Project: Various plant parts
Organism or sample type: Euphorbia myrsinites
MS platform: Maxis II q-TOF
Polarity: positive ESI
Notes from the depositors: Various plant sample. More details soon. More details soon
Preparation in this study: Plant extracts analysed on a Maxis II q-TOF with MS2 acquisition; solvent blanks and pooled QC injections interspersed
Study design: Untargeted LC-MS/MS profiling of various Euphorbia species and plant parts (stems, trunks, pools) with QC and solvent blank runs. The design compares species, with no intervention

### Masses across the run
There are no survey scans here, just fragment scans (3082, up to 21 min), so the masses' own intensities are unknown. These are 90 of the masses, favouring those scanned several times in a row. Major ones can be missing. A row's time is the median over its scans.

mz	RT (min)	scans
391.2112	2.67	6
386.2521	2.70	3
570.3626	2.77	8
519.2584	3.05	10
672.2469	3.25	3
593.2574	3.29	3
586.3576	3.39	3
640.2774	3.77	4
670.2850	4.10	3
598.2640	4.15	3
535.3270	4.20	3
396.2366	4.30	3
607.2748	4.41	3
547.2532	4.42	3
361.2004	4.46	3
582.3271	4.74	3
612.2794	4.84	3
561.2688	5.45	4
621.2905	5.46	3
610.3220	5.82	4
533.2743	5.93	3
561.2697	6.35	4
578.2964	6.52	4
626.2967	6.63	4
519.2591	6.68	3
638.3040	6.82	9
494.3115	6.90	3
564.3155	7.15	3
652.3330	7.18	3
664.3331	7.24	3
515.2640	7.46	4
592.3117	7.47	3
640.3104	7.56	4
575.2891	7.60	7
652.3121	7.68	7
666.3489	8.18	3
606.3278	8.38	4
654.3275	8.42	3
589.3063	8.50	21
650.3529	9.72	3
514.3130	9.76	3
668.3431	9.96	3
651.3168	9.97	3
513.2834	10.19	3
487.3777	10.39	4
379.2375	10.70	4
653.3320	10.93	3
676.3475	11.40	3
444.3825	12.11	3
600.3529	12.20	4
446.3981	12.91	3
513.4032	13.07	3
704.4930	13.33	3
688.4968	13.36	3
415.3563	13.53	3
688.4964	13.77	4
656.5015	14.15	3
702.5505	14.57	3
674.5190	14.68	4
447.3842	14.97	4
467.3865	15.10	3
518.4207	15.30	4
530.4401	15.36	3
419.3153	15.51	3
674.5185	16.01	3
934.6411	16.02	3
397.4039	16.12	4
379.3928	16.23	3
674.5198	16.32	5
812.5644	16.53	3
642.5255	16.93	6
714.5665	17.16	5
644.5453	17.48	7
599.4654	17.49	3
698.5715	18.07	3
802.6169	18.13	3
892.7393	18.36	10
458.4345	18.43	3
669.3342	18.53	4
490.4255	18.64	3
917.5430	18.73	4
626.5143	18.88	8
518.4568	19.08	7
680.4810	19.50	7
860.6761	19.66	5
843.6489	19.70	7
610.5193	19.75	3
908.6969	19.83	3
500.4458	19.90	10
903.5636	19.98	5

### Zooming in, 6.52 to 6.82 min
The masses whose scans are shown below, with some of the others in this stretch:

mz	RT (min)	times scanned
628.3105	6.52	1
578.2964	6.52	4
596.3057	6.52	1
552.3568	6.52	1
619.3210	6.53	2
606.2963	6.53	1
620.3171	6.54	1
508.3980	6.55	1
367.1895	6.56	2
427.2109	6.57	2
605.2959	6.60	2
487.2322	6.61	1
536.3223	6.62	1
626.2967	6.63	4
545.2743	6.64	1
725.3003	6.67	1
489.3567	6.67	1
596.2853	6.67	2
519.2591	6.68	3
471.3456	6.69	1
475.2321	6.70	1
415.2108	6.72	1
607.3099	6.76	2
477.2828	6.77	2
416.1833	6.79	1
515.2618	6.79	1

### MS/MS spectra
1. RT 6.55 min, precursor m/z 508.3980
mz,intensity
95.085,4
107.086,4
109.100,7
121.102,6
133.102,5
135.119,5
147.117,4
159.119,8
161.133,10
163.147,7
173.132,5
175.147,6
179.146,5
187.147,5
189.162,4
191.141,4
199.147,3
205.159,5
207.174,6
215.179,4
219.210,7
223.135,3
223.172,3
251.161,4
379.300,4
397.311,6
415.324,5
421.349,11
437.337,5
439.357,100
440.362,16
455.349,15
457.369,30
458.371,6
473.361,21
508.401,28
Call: Ion C30H54NO5+, likely [M+NH4]+ of C30H50O5; structure open.

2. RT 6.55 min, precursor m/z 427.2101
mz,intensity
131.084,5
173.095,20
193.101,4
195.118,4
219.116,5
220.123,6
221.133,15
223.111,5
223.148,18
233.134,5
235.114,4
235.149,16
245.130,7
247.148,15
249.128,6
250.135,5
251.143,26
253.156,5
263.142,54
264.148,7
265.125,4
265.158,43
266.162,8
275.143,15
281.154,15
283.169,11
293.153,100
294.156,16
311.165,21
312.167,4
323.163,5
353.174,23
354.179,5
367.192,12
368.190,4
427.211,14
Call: Ion formula C25H31O6+; adduct and structure open. Confidence 0.97.
Annotated peaks: m/z 131.084 C10H11+ | m/z 173.095 C12H13O+ | m/z 219.116 C17H15+ | m/z 221.133 C17H17+ | m/z 223.111 C16H15O+ | m/z 223.148 C17H19+ | m/z 245.130 C19H17+ (loss of C6H14O6) | m/z 247.148 C19H19+ (loss of C6H12O6) | m/z 251.143 C18H19O+ (loss of C7H12O5) | m/z 253.156 C18H21O+ (loss of C7H10O5) | m/z 263.142 C19H19O+ (loss of C6H12O5) | m/z 265.158 C19H21O+ (loss of C6H10O5) | m/z 275.143 C20H19O+ (loss of C5H12O5) | m/z 283.169 C19H23O2+ (loss of C6H8O4) | m/z 293.153 C20H21O2+ (loss of C5H10O4) | m/z 323.163 C21H23O3+ (loss of C4H8O3) | m/z 353.174 C22H25O4+ (loss of C3H6O2) | m/z 427.211 precursor

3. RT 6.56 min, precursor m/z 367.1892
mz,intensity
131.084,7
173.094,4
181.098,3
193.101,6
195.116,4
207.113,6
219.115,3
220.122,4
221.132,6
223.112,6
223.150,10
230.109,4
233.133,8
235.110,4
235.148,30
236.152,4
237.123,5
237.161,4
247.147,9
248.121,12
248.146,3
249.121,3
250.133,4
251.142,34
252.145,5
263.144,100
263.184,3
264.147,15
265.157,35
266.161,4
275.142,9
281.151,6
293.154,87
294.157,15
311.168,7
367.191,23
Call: Ion formula C23H27O4+; adduct and structure open. Confidence 0.96.
Annotated peaks: m/z 131.084 C10H11+ | m/z 193.101 C15H13+ (loss of C8H14O4) | m/z 195.116 C15H15+ (loss of C8H12O4) | m/z 221.132 C17H17+ (loss of C6H10O4) | m/z 235.148 C18H19+ (loss of C5H8O4) | m/z 247.147 C19H19+ (loss of C4H8O4) | m/z 251.142 C18H19O+ (loss of C5H8O3) | m/z 265.157 C19H21O+ (loss of C4H6O3) | m/z 275.142 C20H19O+ (loss of C3H8O3) | m/z 281.151 C19H21O2+ (loss of C4H6O2) | m/z 293.154 C20H21O2+ (loss of C3H6O2) | m/z 367.191 precursor

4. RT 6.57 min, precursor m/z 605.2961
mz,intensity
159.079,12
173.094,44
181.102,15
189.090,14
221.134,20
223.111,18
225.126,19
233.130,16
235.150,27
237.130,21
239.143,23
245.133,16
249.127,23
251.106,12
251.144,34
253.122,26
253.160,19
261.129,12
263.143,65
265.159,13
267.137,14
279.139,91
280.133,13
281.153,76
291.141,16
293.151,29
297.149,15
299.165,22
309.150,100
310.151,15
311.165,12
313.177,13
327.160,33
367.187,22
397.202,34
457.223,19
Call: Ion C32H45O11+, likely [M+H]+ of C32H44O11; structure open.

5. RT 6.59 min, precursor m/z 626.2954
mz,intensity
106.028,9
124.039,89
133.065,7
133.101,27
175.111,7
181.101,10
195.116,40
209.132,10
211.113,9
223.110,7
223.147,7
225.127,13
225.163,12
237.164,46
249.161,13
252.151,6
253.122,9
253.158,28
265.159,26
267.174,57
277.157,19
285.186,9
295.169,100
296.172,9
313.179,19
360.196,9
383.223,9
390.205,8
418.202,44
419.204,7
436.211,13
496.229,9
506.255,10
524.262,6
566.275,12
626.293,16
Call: Ion formula probably C34H44NO10+. Confidence 0.75.
Annotated peaks: m/z 106.028 C6H4NO+ | m/z 124.039 C6H6NO2+ | m/z 133.065 C9H9O+ | m/z 175.111 C12H15O+ | m/z 181.101 C14H13+ | m/z 195.116 C15H15+ | m/z 209.132 C16H17+ | m/z 223.110 C16H15O+ | m/z 223.147 C17H19+ | m/z 225.127 C16H17O+ | m/z 225.163 C17H21+ | m/z 237.164 C18H21+ | m/z 249.161 C19H21+ | m/z 253.122 C17H17O2+ | m/z 253.158 C18H21O+ | m/z 265.159 C19H21O+ | m/z 267.174 C19H23O+ | m/z 277.157 C20H21O+ | m/z 295.169 C20H23O2+ | m/z 313.179 C20H25O3+ | m/z 390.205 C25H28NO3+ | m/z 418.202 C26H28NO4+ | m/z 436.211 C26H30NO5+ (loss of C8H14O5) | m/z 496.229 C28H34NO7+ (loss of C6H10O3) | m/z 524.262 C30H38NO7+ (loss of C4H6O3) | m/z 566.275 C32H40NO8+ (loss of C2H4O2) | m/z 626.293 precursor

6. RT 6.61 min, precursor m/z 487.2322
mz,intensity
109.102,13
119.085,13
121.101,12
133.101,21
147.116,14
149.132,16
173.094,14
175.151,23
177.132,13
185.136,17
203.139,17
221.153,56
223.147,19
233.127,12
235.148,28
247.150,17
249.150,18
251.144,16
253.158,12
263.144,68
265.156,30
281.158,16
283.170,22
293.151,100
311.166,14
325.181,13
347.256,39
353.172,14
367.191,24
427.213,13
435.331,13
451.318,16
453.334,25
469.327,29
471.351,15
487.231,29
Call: Ion formula probably C27H35O8+.

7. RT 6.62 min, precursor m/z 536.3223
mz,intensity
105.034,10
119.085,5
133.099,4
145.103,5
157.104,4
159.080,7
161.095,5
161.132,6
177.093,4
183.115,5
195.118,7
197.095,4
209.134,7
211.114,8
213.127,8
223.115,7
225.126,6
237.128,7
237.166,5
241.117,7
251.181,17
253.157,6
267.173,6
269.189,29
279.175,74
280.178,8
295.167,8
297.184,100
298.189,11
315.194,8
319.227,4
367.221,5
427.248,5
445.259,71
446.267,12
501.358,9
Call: Losses from the precursor: C3H9NO2 to 445.259. No confident formula. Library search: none.

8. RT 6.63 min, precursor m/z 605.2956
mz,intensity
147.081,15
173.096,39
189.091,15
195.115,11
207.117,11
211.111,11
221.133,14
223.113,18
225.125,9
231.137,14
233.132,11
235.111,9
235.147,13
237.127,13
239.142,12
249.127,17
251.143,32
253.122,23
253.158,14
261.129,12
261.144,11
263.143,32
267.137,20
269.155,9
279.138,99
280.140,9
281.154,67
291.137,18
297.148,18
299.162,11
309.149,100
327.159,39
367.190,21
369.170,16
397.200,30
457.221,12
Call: Ion C32H45O11+, likely [M+H]+ of C32H44O11; structure open. Confidence 0.90.
Annotated peaks: m/z 147.081 C10H11O+ | m/z 173.096 C12H13O+ | m/z 189.091 C12H13O2+ | m/z 195.115 C15H15+ | m/z 211.111 C15H15O+ | m/z 225.125 C16H17O+ | m/z 231.137 C15H19O2+ | m/z 233.132 C18H17+ | m/z 235.111 C17H15O+ | m/z 235.147 C18H19+ | m/z 237.127 C17H17O+ | m/z 239.142 C17H19O+ | m/z 249.127 C18H17O+ | m/z 251.143 C18H19O+ | m/z 253.122 C17H17O2+ | m/z 253.158 C18H21O+ | m/z 263.143 C19H19O+ | m/z 267.137 C18H19O2+ | m/z 279.138 C19H19O2+ | m/z 291.137 C20H19O2+ | m/z 297.148 C19H21O3+ | m/z 299.162 C19H23O3+ | m/z 309.149 C20H21O3+ | m/z 327.159 C20H23O4+ | m/z 367.190 C23H27O4+ | m/z 369.170 C22H25O5+ | m/z 397.200 C24H29O5+ | m/z 457.221 C26H33O7+ (loss of C6H12O4)

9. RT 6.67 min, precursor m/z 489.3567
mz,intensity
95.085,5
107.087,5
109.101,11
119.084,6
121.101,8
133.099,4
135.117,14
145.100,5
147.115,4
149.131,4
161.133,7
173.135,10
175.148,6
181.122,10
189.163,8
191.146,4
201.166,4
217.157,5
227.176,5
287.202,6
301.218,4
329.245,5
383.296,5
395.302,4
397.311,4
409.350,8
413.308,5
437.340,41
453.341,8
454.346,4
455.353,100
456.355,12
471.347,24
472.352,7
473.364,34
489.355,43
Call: Ion formula C30H49O5+; adduct and structure open.

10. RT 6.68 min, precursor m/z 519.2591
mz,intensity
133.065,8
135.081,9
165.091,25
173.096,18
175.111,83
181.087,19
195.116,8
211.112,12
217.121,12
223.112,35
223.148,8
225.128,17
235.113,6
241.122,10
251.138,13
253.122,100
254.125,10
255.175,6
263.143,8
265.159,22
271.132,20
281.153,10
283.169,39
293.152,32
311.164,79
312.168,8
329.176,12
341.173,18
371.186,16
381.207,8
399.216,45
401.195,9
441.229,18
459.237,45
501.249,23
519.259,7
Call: Ion C28H39O9+, likely [M+H]+ of C28H38O9; structure open. Confidence 0.92.
Annotated peaks: m/z 133.065 C9H9O+ | m/z 135.081 C9H11O+ | m/z 165.091 C10H13O2+ | m/z 173.096 C12H13O+ | m/z 175.111 C12H15O+ | m/z 195.116 C15H15+ | m/z 211.112 C15H15O+ | m/z 217.121 C14H17O2+ | m/z 223.112 C16H15O+ | m/z 223.148 C17H19+ | m/z 241.122 C16H17O2+ | m/z 253.122 C17H17O2+ | m/z 263.143 C19H19O+ | m/z 265.159 C19H21O+ | m/z 271.132 C17H19O3+ | m/z 281.153 C19H21O2+ | m/z 283.169 C19H23O2+ | m/z 293.152 C20H21O2+ | m/z 311.164 C20H23O3+ | m/z 341.173 C21H25O4+ (loss of C7H14O5) | m/z 399.216 C24H31O5+ (loss of C4H8O4) | m/z 401.195 C23H29O6+ (loss of C5H10O3) | m/z 459.237 C26H35O7+ (loss of C2H4O2) | m/z 519.259 precursor

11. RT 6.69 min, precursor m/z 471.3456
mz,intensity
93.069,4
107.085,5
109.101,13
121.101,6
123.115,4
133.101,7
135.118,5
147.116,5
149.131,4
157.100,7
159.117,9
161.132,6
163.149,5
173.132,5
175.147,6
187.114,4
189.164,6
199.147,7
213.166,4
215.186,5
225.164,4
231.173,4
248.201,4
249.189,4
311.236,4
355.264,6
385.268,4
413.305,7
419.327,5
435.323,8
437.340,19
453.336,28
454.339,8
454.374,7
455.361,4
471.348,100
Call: Ion formula C30H47O4+; adduct and structure open. Confidence 0.98.
Annotated peaks: m/z 93.069 C7H9+ | m/z 107.085 C8H11+ | m/z 109.101 C8H13+ | m/z 147.116 C11H15+ | m/z 157.100 C12H13+ | m/z 159.117 C12H15+ | m/z 173.132 C13H17+ | m/z 175.147 C13H19+ | m/z 189.164 C14H21+ | m/z 199.147 C15H19+ | m/z 225.164 C17H21+ | m/z 231.173 C16H23O+ | m/z 311.236 C22H31O+ (loss of C8H16O3) | m/z 413.305 C27H41O3+ (loss of C3H6O) | m/z 435.323 C30H43O2+ (loss of 2 H2O) | m/z 453.336 C30H45O3+ (loss of H2O) | m/z 471.348 precursor

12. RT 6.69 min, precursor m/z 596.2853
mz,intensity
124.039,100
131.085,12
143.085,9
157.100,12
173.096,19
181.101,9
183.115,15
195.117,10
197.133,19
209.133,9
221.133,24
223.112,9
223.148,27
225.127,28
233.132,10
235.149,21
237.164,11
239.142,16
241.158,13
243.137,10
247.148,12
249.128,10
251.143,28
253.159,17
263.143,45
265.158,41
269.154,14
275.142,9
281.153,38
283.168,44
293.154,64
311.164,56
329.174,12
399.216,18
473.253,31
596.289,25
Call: Ion formula probably C33H42NO9+. Confidence 0.56.
Annotated peaks: m/z 124.039 C6H6NO2+ | m/z 131.085 C10H11+ | m/z 143.085 C11H11+ | m/z 157.100 C12H13+ | m/z 173.096 C12H13O+ | m/z 181.101 C14H13+ | m/z 183.115 C14H15+ | m/z 195.117 C15H15+ | m/z 197.133 C15H17+ | m/z 221.133 C17H17+ | m/z 223.112 C16H15O+ | m/z 223.148 C17H19+ | m/z 225.127 C16H17O+ | m/z 233.132 C18H17+ | m/z 239.142 C17H19O+ | m/z 241.158 C17H21O+ | m/z 243.137 C16H19O2+ | m/z 247.148 C19H19+ | m/z 249.128 C18H17O+ | m/z 251.143 C18H19O+ | m/z 253.159 C18H21O+ | m/z 265.158 C19H21O+ | m/z 269.154 C18H21O2+ | m/z 275.142 C20H19O+ | m/z 281.153 C19H21O2+ | m/z 283.168 C19H23O2+ | m/z 311.164 C20H23O3+ | m/z 329.174 C20H25O4+ | m/z 399.216 C24H31O5+ (loss of C9H11NO4) | m/z 473.253 C27H37O7+ (loss of C6H5NO2) | m/z 596.289 precursor

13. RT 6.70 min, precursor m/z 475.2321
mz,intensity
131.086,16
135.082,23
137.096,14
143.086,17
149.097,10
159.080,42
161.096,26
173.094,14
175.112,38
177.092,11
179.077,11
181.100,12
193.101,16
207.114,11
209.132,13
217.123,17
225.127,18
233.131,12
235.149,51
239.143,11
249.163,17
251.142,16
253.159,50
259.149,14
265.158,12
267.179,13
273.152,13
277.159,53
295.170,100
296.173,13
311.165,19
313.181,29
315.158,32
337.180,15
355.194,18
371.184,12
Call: Losses from the precursor: C6H10O5 to 313.181, C6H12O6 to 295.170. Fragments with one fitting formula: 137.096 C9H13O+. No confident formula. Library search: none.

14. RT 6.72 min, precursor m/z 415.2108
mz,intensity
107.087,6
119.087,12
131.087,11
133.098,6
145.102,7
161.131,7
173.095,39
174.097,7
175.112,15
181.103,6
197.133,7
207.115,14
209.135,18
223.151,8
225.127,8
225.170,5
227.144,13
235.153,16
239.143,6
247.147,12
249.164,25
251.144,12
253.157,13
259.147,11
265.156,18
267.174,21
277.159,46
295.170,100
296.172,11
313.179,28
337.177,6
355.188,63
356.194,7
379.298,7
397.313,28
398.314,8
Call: Ion formula C24H31O6+; adduct and structure open. Confidence 0.95. Class: Prenol lipids.
Annotated peaks: m/z 173.095 C12H13O+ | m/z 175.112 C12H15O+ | m/z 207.115 C16H15+ | m/z 225.127 C16H17O+ (loss of C8H14O5) | m/z 235.153 C11H23O5+ (loss of C13H8O) | m/z 239.143 C17H19O+ (loss of C7H12O5) | m/z 247.147 C19H19+ (loss of C5H12O6) | m/z 249.164 C19H21+ (loss of C5H10O6) | m/z 253.157 C18H21O+ (loss of C6H10O5) | m/z 267.174 C19H23O+ (loss of C5H8O5) | m/z 277.159 C20H21O+ (loss of C4H10O5) | m/z 313.179 C20H25O3+ (loss of C4H6O3) | m/z 337.177 C22H25O3+ (loss of C2H6O3) | m/z 355.188 C22H27O4+ (loss of C2H4O2)

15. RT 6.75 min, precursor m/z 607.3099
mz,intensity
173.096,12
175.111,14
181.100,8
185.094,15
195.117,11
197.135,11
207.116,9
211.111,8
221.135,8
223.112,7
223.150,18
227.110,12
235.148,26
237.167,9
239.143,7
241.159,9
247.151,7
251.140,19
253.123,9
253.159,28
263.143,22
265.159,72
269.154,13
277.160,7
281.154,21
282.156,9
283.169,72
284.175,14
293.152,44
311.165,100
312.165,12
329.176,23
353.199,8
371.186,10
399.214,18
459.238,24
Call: Ion C32H47O11+, likely [M+H]+ of C32H46O11; structure open. Confidence 0.81.
Annotated peaks: m/z 173.096 C12H13O+ | m/z 175.111 C12H15O+ | m/z 181.100 C14H13+ | m/z 185.094 C13H13O+ | m/z 207.116 C16H15+ | m/z 211.111 C15H15O+ | m/z 223.112 C16H15O+ | m/z 235.148 C18H19+ | m/z 253.159 C18H21O+ | m/z 263.143 C19H19O+ | m/z 265.159 C19H21O+ | m/z 269.154 C18H21O2+ | m/z 281.154 C19H21O2+ | m/z 283.169 C19H23O2+ | m/z 293.152 C20H21O2+ | m/z 371.186 C22H27O5+ | m/z 399.214 C24H31O5+ | m/z 459.238 C26H35O7+ (loss of C6H12O4)

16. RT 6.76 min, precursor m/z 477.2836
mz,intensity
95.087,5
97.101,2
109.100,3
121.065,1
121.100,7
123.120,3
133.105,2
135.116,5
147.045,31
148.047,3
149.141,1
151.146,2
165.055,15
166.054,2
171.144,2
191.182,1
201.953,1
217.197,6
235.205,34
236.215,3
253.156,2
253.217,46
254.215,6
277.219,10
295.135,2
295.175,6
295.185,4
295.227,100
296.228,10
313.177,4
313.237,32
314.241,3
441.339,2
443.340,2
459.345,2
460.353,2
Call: Ion formula C27H41O7+; adduct and structure open. Another ion of the same compound would help confirm this. Confidence 0.90.
Annotated peaks: m/z 135.116 C10H15+ | m/z 235.205 C16H27O+ | m/z 295.175 C13H27O7+ (loss of C14H14) | m/z 295.227 C18H31O3+ (loss of C9H10O4) | m/z 313.237 C18H33O4+ (loss of C9H8O3)

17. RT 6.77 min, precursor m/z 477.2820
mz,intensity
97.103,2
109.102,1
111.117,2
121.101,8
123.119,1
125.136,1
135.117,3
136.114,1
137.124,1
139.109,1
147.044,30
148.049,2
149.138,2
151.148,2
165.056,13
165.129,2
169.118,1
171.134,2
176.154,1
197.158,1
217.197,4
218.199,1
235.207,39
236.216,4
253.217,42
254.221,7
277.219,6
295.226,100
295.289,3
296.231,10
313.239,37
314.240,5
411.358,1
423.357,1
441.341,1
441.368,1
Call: Ion formula probably C27H41O7+. Another ion of the same compound would help confirm this.

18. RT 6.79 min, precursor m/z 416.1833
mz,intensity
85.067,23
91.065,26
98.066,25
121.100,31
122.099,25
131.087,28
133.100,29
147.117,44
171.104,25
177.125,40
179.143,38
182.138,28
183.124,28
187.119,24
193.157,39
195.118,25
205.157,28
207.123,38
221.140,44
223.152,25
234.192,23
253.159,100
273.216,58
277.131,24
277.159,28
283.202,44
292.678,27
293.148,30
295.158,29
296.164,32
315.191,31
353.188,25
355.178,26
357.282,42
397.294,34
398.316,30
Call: Fragments with one fitting formula: 147.117 C11H15+. No confident formula. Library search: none.

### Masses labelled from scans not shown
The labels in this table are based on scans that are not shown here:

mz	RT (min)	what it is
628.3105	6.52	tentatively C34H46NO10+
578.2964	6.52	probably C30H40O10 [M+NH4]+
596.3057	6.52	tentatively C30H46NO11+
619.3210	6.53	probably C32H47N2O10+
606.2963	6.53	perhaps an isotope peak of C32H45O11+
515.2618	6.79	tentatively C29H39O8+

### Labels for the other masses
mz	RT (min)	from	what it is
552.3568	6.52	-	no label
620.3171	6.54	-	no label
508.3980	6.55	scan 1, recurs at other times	probably C30H50O5 [M+NH4]+ (perhaps background, or a peak's tail)
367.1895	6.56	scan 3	C23H27O4+
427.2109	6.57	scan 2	C25H31O6+
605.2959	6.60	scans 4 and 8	probably C32H44O11 [M+H]+
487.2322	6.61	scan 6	tentatively C27H35O8+
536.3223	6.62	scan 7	no label
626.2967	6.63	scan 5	tentatively C34H44NO10+
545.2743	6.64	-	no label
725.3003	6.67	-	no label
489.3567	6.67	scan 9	probably C30H49O5+
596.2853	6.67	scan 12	tentatively C33H42NO9+
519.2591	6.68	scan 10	probably C28H38O9 [M+H]+
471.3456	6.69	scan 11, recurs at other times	C30H47O4+ (perhaps background, or a peak's tail)
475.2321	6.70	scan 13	no label
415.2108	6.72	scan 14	C24H31O6+
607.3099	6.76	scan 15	probably C32H46O11 [M+H]+
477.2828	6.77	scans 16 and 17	probably C27H41O7+
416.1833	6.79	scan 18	no label